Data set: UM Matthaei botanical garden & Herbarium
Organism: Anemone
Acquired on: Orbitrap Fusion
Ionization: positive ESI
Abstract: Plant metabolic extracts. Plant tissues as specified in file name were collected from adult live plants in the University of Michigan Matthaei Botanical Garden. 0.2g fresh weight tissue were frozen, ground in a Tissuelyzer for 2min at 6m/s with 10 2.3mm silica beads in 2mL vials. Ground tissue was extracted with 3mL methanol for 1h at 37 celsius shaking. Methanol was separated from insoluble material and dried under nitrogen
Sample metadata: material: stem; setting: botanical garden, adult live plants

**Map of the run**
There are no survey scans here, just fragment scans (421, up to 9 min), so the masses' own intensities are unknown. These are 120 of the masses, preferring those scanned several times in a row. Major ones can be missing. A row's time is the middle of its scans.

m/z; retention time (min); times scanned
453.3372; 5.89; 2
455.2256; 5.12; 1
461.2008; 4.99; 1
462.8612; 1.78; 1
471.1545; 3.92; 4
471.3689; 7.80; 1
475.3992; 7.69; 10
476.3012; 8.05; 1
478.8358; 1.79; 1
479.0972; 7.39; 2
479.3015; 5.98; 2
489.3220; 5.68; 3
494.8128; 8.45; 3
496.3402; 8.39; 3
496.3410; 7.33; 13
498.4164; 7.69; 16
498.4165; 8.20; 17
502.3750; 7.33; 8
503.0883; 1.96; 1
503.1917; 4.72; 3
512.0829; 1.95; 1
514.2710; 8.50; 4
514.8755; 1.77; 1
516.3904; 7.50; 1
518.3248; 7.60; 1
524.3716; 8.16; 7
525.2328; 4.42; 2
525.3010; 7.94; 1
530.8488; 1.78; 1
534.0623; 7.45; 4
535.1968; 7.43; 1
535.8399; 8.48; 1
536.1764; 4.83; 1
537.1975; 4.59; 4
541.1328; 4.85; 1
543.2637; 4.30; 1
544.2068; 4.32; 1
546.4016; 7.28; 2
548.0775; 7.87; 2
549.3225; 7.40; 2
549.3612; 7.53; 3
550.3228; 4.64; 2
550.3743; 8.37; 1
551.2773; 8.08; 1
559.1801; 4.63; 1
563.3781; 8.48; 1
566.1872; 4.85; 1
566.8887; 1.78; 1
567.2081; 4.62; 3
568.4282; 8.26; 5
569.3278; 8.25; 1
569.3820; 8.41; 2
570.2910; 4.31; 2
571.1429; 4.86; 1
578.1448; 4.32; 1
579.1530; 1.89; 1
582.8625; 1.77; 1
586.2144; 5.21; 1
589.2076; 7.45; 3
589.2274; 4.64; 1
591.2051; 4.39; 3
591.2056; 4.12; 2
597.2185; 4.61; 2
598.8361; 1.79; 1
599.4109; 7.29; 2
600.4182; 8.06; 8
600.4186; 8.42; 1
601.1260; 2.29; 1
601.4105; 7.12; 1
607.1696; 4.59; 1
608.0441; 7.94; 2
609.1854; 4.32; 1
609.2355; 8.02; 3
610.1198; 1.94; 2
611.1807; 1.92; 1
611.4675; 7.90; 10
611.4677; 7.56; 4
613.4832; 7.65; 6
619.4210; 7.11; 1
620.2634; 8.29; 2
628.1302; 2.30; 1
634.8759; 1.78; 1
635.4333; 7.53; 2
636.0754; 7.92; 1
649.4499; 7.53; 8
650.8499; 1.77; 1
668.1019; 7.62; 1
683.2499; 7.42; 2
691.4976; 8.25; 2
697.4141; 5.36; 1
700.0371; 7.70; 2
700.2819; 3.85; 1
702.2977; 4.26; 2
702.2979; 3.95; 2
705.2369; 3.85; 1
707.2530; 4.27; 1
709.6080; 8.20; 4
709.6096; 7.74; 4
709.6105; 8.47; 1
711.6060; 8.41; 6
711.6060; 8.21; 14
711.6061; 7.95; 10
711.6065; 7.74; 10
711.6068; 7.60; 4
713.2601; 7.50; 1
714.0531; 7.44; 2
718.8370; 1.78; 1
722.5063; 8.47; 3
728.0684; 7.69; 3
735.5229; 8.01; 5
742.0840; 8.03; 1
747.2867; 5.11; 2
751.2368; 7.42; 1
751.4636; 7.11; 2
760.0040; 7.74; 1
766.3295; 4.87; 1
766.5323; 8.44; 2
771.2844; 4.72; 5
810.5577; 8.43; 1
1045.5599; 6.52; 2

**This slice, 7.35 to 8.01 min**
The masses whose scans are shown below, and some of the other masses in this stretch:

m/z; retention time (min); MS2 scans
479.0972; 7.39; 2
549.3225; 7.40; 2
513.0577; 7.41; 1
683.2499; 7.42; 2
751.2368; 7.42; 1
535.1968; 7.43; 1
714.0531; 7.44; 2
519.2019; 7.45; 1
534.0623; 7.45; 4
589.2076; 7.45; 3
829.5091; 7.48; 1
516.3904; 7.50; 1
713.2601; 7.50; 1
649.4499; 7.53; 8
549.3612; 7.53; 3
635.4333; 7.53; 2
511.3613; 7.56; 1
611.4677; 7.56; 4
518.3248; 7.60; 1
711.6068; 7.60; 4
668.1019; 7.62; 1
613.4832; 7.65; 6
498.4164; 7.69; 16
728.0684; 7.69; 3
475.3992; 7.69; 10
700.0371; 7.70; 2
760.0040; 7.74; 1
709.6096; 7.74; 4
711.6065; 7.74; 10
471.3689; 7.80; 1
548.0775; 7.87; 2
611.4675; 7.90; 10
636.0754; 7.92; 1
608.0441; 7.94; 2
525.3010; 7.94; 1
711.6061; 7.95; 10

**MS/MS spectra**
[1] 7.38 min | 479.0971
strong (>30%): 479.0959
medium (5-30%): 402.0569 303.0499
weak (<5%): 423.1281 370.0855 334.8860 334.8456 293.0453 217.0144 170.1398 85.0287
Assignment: Candidate ion formulas, none certain: C25H19O10+, score 0.84. The first would be C25H18O10 as [M+H]+. Under C25H19O10+: fragments: 303.0499 C15H11O7+, 293.0453 C17H9O5+, 85.0287 C4H5O2+.

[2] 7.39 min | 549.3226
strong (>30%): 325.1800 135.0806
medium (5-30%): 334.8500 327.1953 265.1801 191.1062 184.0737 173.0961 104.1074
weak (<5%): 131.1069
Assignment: Best ion formula, uncertain: C34H45O6+. Estimated probability 0.54.
Peaks: 131.1069 C7H15O2+ | 135.0806 C9H11O+ | 173.0961 C12H13O+ | 191.1062 C12H15O2+ | 265.1801 C16H25O3+ | 325.1800 C21H25O3+ | 327.1953 C21H27O3+

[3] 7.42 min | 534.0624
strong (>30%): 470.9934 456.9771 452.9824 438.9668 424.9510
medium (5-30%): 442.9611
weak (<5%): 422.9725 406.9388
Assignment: Reads as inorganic or metal-containing ion. Estimated probability 0.80.

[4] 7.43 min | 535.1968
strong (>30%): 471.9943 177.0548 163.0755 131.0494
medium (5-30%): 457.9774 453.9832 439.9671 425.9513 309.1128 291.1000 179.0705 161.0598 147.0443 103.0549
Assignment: Best ion formula, uncertain: C30H31O9+. Estimated probability 0.82.
Peaks: 103.0549 C8H7+ | 131.0494 C9H7O+ | 147.0443 C9H7O2+ | 161.0598 C10H9O2+ | 163.0755 C10H11O2+ | 177.0548 C10H9O3+ | 179.0705 C10H11O3+ | 309.1128 C19H17O4+

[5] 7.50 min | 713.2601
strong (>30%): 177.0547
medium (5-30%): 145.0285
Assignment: Likely formula C40H40O12 ([M+H]+, ion C40H41O12+). Estimated probability 0.84.
Possible structures (probability): 0.15 COc1cc(C=CC(=O)OCCCc2ccc(OC)c3c2C(COC(=O)C=Cc2ccc(O)c(OC)c2)C(c2ccc(O)c(OC)c2)O3)ccc1O as [M+H]+ | 0.13 Boehmenan, COc1cc(C=CC(=O)OCCCc2cc(OC)c3c(c2)C(COC(=O)C=Cc2ccc(O)c(OC)c2)C(c2ccc(O)c(OC)c2)O3)ccc1O as [M+H]+ | 0.04 Erythro-carolignan E, COc1cc(C=CC(=O)OCCCc2ccc(OC(COC(=O)C=Cc3ccc(O)c(OC)c3)C(O)c3ccc(O)c(OC)c3)c(OC)c2)ccc1O as [M+H-H2O]+ | 0.68 other
Peaks: 145.0285 C9H5O2+ | 177.0547 C10H9O3+

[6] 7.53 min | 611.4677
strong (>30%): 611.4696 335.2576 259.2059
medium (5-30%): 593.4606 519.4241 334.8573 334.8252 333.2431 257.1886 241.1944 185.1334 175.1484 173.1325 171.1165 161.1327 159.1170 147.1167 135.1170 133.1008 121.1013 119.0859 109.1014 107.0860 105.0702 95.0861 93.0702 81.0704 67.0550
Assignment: The ion is C39H63O5+. Estimated probability 0.99.
Peaks: 67.0550 C5H7+ | 81.0704 C6H9+ | 93.0702 C7H9+ | 95.0861 C7H11+ | 105.0702 C8H9+ | 107.0860 C8H11+ | 109.1014 C8H13+ | 119.0859 C9H11+ | 121.1013 C9H13+ | 133.1008 C10H13+ | 135.1170 C10H15+ | 147.1167 C11H15+ | 159.1170 C12H15+ | 161.1327 C12H17+ | 171.1165 C13H15+ | 173.1325 C13H17+ | 175.1484 C13H19+ | 185.1334 C14H17+ | 241.1944 C18H25+ | 259.2059 C18H27O+ | 333.2431 C21H33O3+ | 335.2576 C21H35O3+ | 611.4696 C39H63O5+ (precursor)

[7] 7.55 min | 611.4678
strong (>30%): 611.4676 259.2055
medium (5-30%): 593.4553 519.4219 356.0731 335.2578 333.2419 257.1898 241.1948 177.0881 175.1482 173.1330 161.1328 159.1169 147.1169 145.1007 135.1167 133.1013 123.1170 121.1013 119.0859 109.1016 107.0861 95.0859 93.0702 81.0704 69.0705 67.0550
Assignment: Level 3: related to DG 36:6, with -H2 (-2.0157 Da). Likely C39H62O5, observed as [M+H]+. The formula is firmer than the structure.
Peaks: 67.0550 C5H7+ | 69.0705 C5H9+ | 81.0704 C6H9+ | 93.0702 C7H9+ | 95.0859 C7H11+ | 107.0861 C8H11+ | 109.1016 C8H13+ | 119.0859 C9H11+ | 121.1013 C9H13+ | 123.1170 C9H15+ | 133.1013 C10H13+ | 135.1167 C10H15+ | 145.1007 C11H13+ | 147.1169 C11H15+ | 159.1169 C12H15+ | 161.1328 C12H17+ | 173.1330 C13H17+ | 175.1482 C13H19+ | 257.1898 C18H25O+ | 259.2055 C18H27O+ | 333.2419 C21H33O3+ | 335.2578 C21H35O3+ | 611.4676 C39H63O5+ (precursor)

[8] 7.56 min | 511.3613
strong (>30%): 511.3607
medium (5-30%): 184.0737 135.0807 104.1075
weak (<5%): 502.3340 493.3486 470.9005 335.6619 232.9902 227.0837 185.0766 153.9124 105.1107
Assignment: Small ions: 135.0807 C9H11O+, 104.1075 C5H14NO+. Possible markers: 104.1075 (choline).

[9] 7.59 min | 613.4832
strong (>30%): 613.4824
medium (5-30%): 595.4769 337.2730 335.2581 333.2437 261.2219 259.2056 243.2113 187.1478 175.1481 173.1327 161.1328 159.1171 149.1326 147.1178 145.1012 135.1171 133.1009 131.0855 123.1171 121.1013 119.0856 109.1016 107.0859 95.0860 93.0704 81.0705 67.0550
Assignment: Likely formula C39H64O5 ([M+H]+, ion C39H65O5+). Estimated probability 0.97. Class: Glycerolipids.
Peaks: 67.0550 C5H7+ | 81.0705 C6H9+ | 93.0704 C7H9+ | 95.0860 C7H11+ | 107.0859 C8H11+ | 109.1016 C8H13+ | 119.0856 C9H11+ | 121.1013 C9H13+ | 123.1171 C9H15+ | 131.0855 C10H11+ | 133.1009 C10H13+ | 135.1171 C10H15+ | 145.1012 C11H13+ | 147.1178 C11H15+ | 149.1326 C11H17+ | 159.1171 C12H15+ | 161.1328 C12H17+ | 173.1327 C13H17+ | 175.1481 C13H19+ | 187.1478 C14H19+ | 243.2113 C18H27+ | 259.2056 C18H27O+ | 261.2219 C18H29O+ | 333.2437 C21H33O3+ | 335.2581 C21H35O3+ | 337.2730 C21H37O3+ | 613.4824 C39H65O5+ (precursor)

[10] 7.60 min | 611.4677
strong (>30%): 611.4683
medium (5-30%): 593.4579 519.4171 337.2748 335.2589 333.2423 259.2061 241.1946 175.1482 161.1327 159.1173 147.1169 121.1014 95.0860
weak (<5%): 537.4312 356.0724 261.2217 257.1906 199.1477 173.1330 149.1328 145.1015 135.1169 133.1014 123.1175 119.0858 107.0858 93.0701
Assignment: The ion is C39H63O5+. Estimated probability 0.99.
Peaks: 93.0701 C7H9+ | 95.0860 C7H11+ | 107.0858 C8H11+ | 119.0858 C9H11+ | 121.1014 C9H13+ | 123.1175 C9H15+ | 133.1014 C10H13+ | 135.1169 C10H15+ | 145.1015 C11H13+ | 147.1169 C11H15+ | 149.1328 C11H17+ | 159.1173 C12H15+ | 161.1327 C12H17+ | 173.1330 C13H17+ | 175.1482 C13H19+ | 199.1477 C15H19+ | 241.1946 C18H25+ | 257.1906 C18H25O+ | 259.2061 C18H27O+ | 261.2217 C18H29O+ | 333.2423 C21H33O3+ | 335.2589 C21H35O3+ | 337.2748 C21H37O3+ | 537.4312 C36H57O3+ (loss of C3H6O2) | 593.4579 C39H61O4+ (loss of H2O) | 611.4683 C39H63O5+ (precursor)

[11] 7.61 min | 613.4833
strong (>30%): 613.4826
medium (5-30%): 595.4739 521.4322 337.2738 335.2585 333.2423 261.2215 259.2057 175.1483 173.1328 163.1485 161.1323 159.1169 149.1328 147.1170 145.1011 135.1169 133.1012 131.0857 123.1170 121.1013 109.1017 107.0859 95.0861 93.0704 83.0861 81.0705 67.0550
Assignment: Likely formula C39H64O5 ([M+H]+, ion C39H65O5+). Estimated probability 0.98. Class: Glycerolipids.
Peaks: 67.0550 C5H7+ | 81.0705 C6H9+ | 83.0861 C6H11+ | 93.0704 C7H9+ | 95.0861 C7H11+ | 107.0859 C8H11+ | 109.1017 C8H13+ | 121.1013 C9H13+ | 123.1170 C9H15+ | 131.0857 C10H11+ | 133.1012 C10H13+ | 135.1169 C10H15+ | 145.1011 C11H13+ | 147.1170 C11H15+ | 149.1328 C11H17+ | 159.1169 C12H15+ | 161.1323 C12H17+ | 163.1485 C12H19+ | 173.1328 C13H17+ | 175.1483 C13H19+ | 259.2057 C18H27O+ | 261.2215 C18H29O+ | 333.2423 C21H33O3+ | 335.2585 C21H35O3+ | 337.2738 C21H37O3+ | 595.4739 C39H63O4+ (loss of H2O) | 613.4826 C39H65O5+ (precursor)

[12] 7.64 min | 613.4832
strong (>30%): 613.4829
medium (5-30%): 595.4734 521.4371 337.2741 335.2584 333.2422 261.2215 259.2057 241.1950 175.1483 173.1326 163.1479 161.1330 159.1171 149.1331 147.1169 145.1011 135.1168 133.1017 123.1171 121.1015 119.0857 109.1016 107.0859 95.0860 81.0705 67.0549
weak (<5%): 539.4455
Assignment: Likely formula C39H64O5 ([M+H]+, ion C39H65O5+). Estimated probability 0.98. Class: Glycerolipids.
Peaks: 67.0549 C5H7+ | 81.0705 C6H9+ | 95.0860 C7H11+ | 107.0859 C8H11+ | 109.1016 C8H13+ | 119.0857 C9H11+ | 121.1015 C9H13+ | 123.1171 C9H15+ | 133.1017 C10H13+ | 135.1168 C10H15+ | 145.1011 C11H13+ | 147.1169 C11H15+ | 149.1331 C11H17+ | 159.1171 C12H15+ | 161.1330 C12H17+ | 163.1479 C12H19+ | 173.1326 C13H17+ | 175.1483 C13H19+ | 241.1950 C18H25+ | 259.2057 C18H27O+ | 261.2215 C18H29O+ | 333.2422 C21H33O3+ | 335.2584 C21H35O3+ | 337.2741 C21H37O3+ | 521.4371 C36H57O2+ (loss of C3H8O3) | 539.4455 C36H59O3+ (loss of C3H6O2) | 595.4734 C39H63O4+ (loss of H2O) | 613.4829 C39H65O5+ (precursor)

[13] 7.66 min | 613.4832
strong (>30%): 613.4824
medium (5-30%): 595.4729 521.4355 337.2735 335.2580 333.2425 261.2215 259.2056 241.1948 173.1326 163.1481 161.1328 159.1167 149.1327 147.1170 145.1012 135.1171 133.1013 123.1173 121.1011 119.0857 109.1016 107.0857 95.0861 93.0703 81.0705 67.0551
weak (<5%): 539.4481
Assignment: Likely formula C39H64O5 ([M+H]+, ion C39H65O5+). Estimated probability 0.98. Class: Glycerolipids.
Peaks: 67.0551 C5H7+ | 81.0705 C6H9+ | 93.0703 C7H9+ | 95.0861 C7H11+ | 107.0857 C8H11+ | 109.1016 C8H13+ | 119.0857 C9H11+ | 121.1011 C9H13+ | 123.1173 C9H15+ | 133.1013 C10H13+ | 135.1171 C10H15+ | 145.1012 C11H13+ | 147.1170 C11H15+ | 149.1327 C11H17+ | 159.1167 C12H15+ | 161.1328 C12H17+ | 163.1481 C12H19+ | 173.1326 C13H17+ | 241.1948 C18H25+ | 259.2056 C18H27O+ | 261.2215 C18H29O+ | 333.2425 C21H33O3+ | 335.2580 C21H35O3+ | 337.2735 C21H37O3+ | 521.4355 C36H57O2+ (loss of C3H8O3) | 539.4481 C36H59O3+ (loss of C3H6O2) | 595.4729 C39H63O4+ (loss of H2O) | 613.4824 C39H65O5+ (precursor)

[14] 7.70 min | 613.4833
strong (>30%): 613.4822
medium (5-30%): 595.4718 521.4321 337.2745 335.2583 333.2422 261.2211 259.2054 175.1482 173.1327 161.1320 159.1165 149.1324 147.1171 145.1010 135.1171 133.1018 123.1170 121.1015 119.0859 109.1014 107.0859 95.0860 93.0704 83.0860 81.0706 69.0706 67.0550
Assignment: Likely formula C39H64O5 ([M+H]+, ion C39H65O5+). Estimated probability 0.97. Class: Glycerolipids.
Peaks: 67.0550 C5H7+ | 69.0706 C5H9+ | 81.0706 C6H9+ | 83.0860 C6H11+ | 93.0704 C7H9+ | 95.0860 C7H11+ | 107.0859 C8H11+ | 109.1014 C8H13+ | 119.0859 C9H11+ | 121.1015 C9H13+ | 123.1170 C9H15+ | 133.1018 C10H13+ | 135.1171 C10H15+ | 145.1010 C11H13+ | 147.1171 C11H15+ | 149.1324 C11H17+ | 159.1165 C12H15+ | 161.1320 C12H17+ | 173.1327 C13H17+ | 175.1482 C13H19+ | 259.2054 C18H27O+ | 261.2211 C18H29O+ | 333.2422 C21H33O3+ | 335.2583 C21H35O3+ | 337.2745 C21H37O3+ | 595.4718 C39H63O4+ (loss of H2O) | 613.4822 C39H65O5+ (precursor)

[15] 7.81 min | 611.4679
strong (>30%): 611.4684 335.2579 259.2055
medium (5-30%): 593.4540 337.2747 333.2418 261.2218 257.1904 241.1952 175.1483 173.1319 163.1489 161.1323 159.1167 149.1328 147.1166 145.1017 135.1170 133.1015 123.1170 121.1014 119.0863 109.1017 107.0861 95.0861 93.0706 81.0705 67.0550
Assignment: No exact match. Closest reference: DG 36:6 ([M+H]+ 613.4827), shifted by -2.0157 (-H2). So [M+H]+ of C39H62O5. The formula is firmer than the structure.
Peaks: 67.0550 C5H7+ | 81.0705 C6H9+ | 93.0706 C7H9+ | 95.0861 C7H11+ | 107.0861 C8H11+ | 109.1017 C8H13+ | 119.0863 C9H11+ | 121.1014 C9H13+ | 123.1170 C9H15+ | 133.1015 C10H13+ | 135.1170 C10H15+ | 145.1017 C11H13+ | 147.1166 C11H15+ | 149.1328 C11H17+ | 159.1167 C12H15+ | 161.1323 C12H17+ | 163.1489 C12H19+ | 173.1319 C13H17+ | 175.1483 C13H19+ | 257.1904 C18H25O+ | 259.2055 C18H27O+ | 261.2218 C18H29O+ | 333.2418 C21H33O3+ | 335.2579 C21H35O3+ | 611.4684 C39H63O5+ (precursor)

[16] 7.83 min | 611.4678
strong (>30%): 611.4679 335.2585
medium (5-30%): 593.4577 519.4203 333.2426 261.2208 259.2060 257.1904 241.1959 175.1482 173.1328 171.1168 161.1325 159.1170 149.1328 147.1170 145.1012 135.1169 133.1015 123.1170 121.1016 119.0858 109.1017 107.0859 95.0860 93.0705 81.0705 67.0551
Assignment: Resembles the [M+H]+ spectrum of DG 36:6 (m/z 613.4827); the precursor differs by -H2. Formula C39H62O5, [M+H]+. The scaffold is a hypothesis.
Peaks: 67.0551 C5H7+ | 81.0705 C6H9+ | 93.0705 C7H9+ | 95.0860 C7H11+ | 107.0859 C8H11+ | 109.1017 C8H13+ | 119.0858 C9H11+ | 121.1016 C9H13+ | 123.1170 C9H15+ | 133.1015 C10H13+ | 135.1169 C10H15+ | 145.1012 C11H13+ | 147.1170 C11H15+ | 149.1328 C11H17+ | 159.1170 C12H15+ | 161.1325 C12H17+ | 171.1168 C13H15+ | 173.1328 C13H17+ | 175.1482 C13H19+ | 257.1904 C18H25O+ | 259.2060 C18H27O+ | 261.2208 C18H29O+ | 333.2426 C21H33O3+ | 335.2585 C21H35O3+ | 611.4679 C39H63O5+ (precursor)

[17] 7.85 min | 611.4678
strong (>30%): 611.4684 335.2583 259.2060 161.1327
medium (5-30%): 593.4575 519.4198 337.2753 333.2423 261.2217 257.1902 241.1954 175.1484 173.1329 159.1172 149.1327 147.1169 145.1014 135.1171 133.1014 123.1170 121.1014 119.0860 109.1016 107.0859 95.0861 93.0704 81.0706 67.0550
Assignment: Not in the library, but it fragments like DG 36:6 offset by -2.0157 = -H2. That gives C39H62O5 ([M+H]+). The formula is firmer than the structure.
Peaks: 67.0550 C5H7+ | 81.0706 C6H9+ | 93.0704 C7H9+ | 95.0861 C7H11+ | 107.0859 C8H11+ | 109.1016 C8H13+ | 119.0860 C9H11+ | 121.1014 C9H13+ | 123.1170 C9H15+ | 133.1014 C10H13+ | 135.1171 C10H15+ | 145.1014 C11H13+ | 147.1169 C11H15+ | 149.1327 C11H17+ | 159.1172 C12H15+ | 161.1327 C12H17+ | 173.1329 C13H17+ | 175.1484 C13H19+ | 257.1902 C18H25O+ | 259.2060 C18H27O+ | 261.2217 C18H29O+ | 333.2423 C21H33O3+ | 335.2583 C21H35O3+ | 611.4684 C39H63O5+ (precursor)

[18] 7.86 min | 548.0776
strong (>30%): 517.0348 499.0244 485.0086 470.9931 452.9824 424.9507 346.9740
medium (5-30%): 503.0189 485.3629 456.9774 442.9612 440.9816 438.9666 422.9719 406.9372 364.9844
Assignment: Neutral losses: CH5N to 517.0348, C2H7N to 503.0189.

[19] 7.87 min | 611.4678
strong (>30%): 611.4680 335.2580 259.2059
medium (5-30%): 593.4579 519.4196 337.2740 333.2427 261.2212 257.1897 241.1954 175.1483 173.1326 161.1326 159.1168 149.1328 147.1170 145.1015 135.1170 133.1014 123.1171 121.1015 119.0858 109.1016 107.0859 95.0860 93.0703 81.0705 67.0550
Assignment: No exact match. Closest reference: DG 36:6 ([M+H]+ 613.4827), shifted by -2.0157 (-H2). Likely C39H62O5, observed as [M+H]+. The link is tentative.
Peaks: 67.0550 C5H7+ | 81.0705 C6H9+ | 93.0703 C7H9+ | 95.0860 C7H11+ | 107.0859 C8H11+ | 109.1016 C8H13+ | 119.0858 C9H11+ | 121.1015 C9H13+ | 123.1171 C9H15+ | 133.1014 C10H13+ | 135.1170 C10H15+ | 145.1015 C11H13+ | 147.1170 C11H15+ | 149.1328 C11H17+ | 159.1168 C12H15+ | 161.1326 C12H17+ | 173.1326 C13H17+ | 175.1483 C13H19+ | 257.1897 C18H25O+ | 259.2059 C18H27O+ | 261.2212 C18H29O+ | 333.2427 C21H33O3+ | 335.2580 C21H35O3+ | 611.4680 C39H63O5+ (precursor)

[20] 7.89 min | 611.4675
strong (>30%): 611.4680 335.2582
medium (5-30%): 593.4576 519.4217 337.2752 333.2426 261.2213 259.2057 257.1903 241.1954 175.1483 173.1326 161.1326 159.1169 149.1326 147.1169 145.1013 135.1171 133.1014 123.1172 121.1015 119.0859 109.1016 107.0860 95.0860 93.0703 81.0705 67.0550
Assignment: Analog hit: DG 36:6 | [M+H]+ | delta -2.0157 | -H2. So [M+H]+ of C39H62O5. The scaffold is a hypothesis.
Peaks: 67.0550 C5H7+ | 81.0705 C6H9+ | 93.0703 C7H9+ | 95.0860 C7H11+ | 107.0860 C8H11+ | 109.1016 C8H13+ | 119.0859 C9H11+ | 121.1015 C9H13+ | 123.1172 C9H15+ | 133.1014 C10H13+ | 135.1171 C10H15+ | 145.1013 C11H13+ | 147.1169 C11H15+ | 149.1326 C11H17+ | 159.1169 C12H15+ | 161.1326 C12H17+ | 173.1326 C13H17+ | 175.1483 C13H19+ | 257.1903 C18H25O+ | 259.2057 C18H27O+ | 261.2213 C18H29O+ | 333.2426 C21H33O3+ | 335.2582 C21H35O3+ | 611.4680 C39H63O5+ (precursor)

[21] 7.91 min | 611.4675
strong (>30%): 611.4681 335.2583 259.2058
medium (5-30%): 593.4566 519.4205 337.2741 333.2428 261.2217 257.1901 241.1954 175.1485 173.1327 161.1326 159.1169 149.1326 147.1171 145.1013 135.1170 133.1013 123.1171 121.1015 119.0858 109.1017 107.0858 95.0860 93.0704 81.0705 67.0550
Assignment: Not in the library, but it fragments like DG 36:6 offset by -2.0157 = -H2. Formula C39H62O5, [M+H]+. The scaffold is a hypothesis.
Peaks: 67.0550 C5H7+ | 81.0705 C6H9+ | 93.0704 C7H9+ | 95.0860 C7H11+ | 107.0858 C8H11+ | 109.1017 C8H13+ | 119.0858 C9H11+ | 121.1015 C9H13+ | 123.1171 C9H15+ | 133.1013 C10H13+ | 135.1170 C10H15+ | 145.1013 C11H13+ | 147.1171 C11H15+ | 149.1326 C11H17+ | 159.1169 C12H15+ | 161.1326 C12H17+ | 173.1327 C13H17+ | 175.1485 C13H19+ | 257.1901 C18H25O+ | 259.2058 C18H27O+ | 261.2217 C18H29O+ | 333.2428 C21H33O3+ | 335.2583 C21H35O3+ | 611.4681 C39H63O5+ (precursor)

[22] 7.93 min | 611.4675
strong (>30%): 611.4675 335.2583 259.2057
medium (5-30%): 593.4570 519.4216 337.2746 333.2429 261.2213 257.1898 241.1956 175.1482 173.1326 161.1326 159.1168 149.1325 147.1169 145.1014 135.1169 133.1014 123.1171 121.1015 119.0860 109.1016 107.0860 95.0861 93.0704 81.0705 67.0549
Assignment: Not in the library, but it fragments like DG 36:6 offset by -2.0157 = -H2. So [M+H]+ of C39H62O5. Treat the relationship as a lead only.
Peaks: 67.0549 C5H7+ | 81.0705 C6H9+ | 93.0704 C7H9+ | 95.0861 C7H11+ | 107.0860 C8H11+ | 109.1016 C8H13+ | 119.0860 C9H11+ | 121.1015 C9H13+ | 123.1171 C9H15+ | 133.1014 C10H13+ | 135.1169 C10H15+ | 145.1014 C11H13+ | 147.1169 C11H15+ | 149.1325 C11H17+ | 159.1168 C12H15+ | 161.1326 C12H17+ | 173.1326 C13H17+ | 175.1482 C13H19+ | 257.1898 C18H25O+ | 259.2057 C18H27O+ | 261.2213 C18H29O+ | 333.2429 C21H33O3+ | 335.2583 C21H35O3+ | 611.4675 C39H63O5+ (precursor)

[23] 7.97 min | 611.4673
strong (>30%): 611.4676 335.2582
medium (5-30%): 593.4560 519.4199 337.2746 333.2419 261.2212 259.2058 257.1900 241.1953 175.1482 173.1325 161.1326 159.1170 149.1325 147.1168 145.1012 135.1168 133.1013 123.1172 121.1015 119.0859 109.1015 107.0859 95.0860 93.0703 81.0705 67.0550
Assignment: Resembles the [M+H]+ spectrum of DG 36:6 (m/z 613.4827); the precursor differs by -H2. So [M+H]+ of C39H62O5. The scaffold is a hypothesis.
Peaks: 67.0550 C5H7+ | 81.0705 C6H9+ | 93.0703 C7H9+ | 95.0860 C7H11+ | 107.0859 C8H11+ | 109.1015 C8H13+ | 119.0859 C9H11+ | 121.1015 C9H13+ | 123.1172 C9H15+ | 133.1013 C10H13+ | 135.1168 C10H15+ | 145.1012 C11H13+ | 147.1168 C11H15+ | 149.1325 C11H17+ | 159.1170 C12H15+ | 161.1326 C12H17+ | 173.1325 C13H17+ | 175.1482 C13H19+ | 257.1900 C18H25O+ | 259.2058 C18H27O+ | 261.2212 C18H29O+ | 333.2419 C21H33O3+ | 335.2582 C21H35O3+ | 611.4676 C39H63O5+ (precursor)

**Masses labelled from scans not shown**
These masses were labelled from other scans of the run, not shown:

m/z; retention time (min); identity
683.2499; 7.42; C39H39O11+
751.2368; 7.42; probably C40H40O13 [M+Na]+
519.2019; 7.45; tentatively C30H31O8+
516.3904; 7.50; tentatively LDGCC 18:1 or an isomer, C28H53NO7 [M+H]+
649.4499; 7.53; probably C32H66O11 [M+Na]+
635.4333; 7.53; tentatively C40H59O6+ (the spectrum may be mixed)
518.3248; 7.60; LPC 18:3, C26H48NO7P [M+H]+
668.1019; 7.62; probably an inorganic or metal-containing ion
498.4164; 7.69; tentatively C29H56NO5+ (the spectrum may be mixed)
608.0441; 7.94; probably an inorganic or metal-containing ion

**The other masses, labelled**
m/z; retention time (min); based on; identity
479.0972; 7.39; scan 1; unknown
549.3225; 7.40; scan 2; tentatively C34H45O6+
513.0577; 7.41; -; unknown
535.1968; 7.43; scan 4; tentatively C30H31O9+
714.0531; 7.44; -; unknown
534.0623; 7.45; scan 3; probably an inorganic or metal-containing ion
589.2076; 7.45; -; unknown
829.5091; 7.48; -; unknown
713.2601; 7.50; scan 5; probably C40H40O12 [M+H]+
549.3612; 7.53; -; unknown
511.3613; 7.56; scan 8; unknown
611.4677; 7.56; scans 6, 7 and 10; probably C39H62O5 [M+H]+
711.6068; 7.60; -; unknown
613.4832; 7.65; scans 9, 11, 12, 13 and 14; probably C39H64O5 [M+H]+
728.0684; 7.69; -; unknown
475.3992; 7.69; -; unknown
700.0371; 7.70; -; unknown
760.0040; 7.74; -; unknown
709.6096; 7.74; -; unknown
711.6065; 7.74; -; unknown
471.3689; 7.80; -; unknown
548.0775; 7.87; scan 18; unknown
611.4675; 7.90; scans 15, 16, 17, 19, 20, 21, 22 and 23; probably C39H62O5 [M+H]+
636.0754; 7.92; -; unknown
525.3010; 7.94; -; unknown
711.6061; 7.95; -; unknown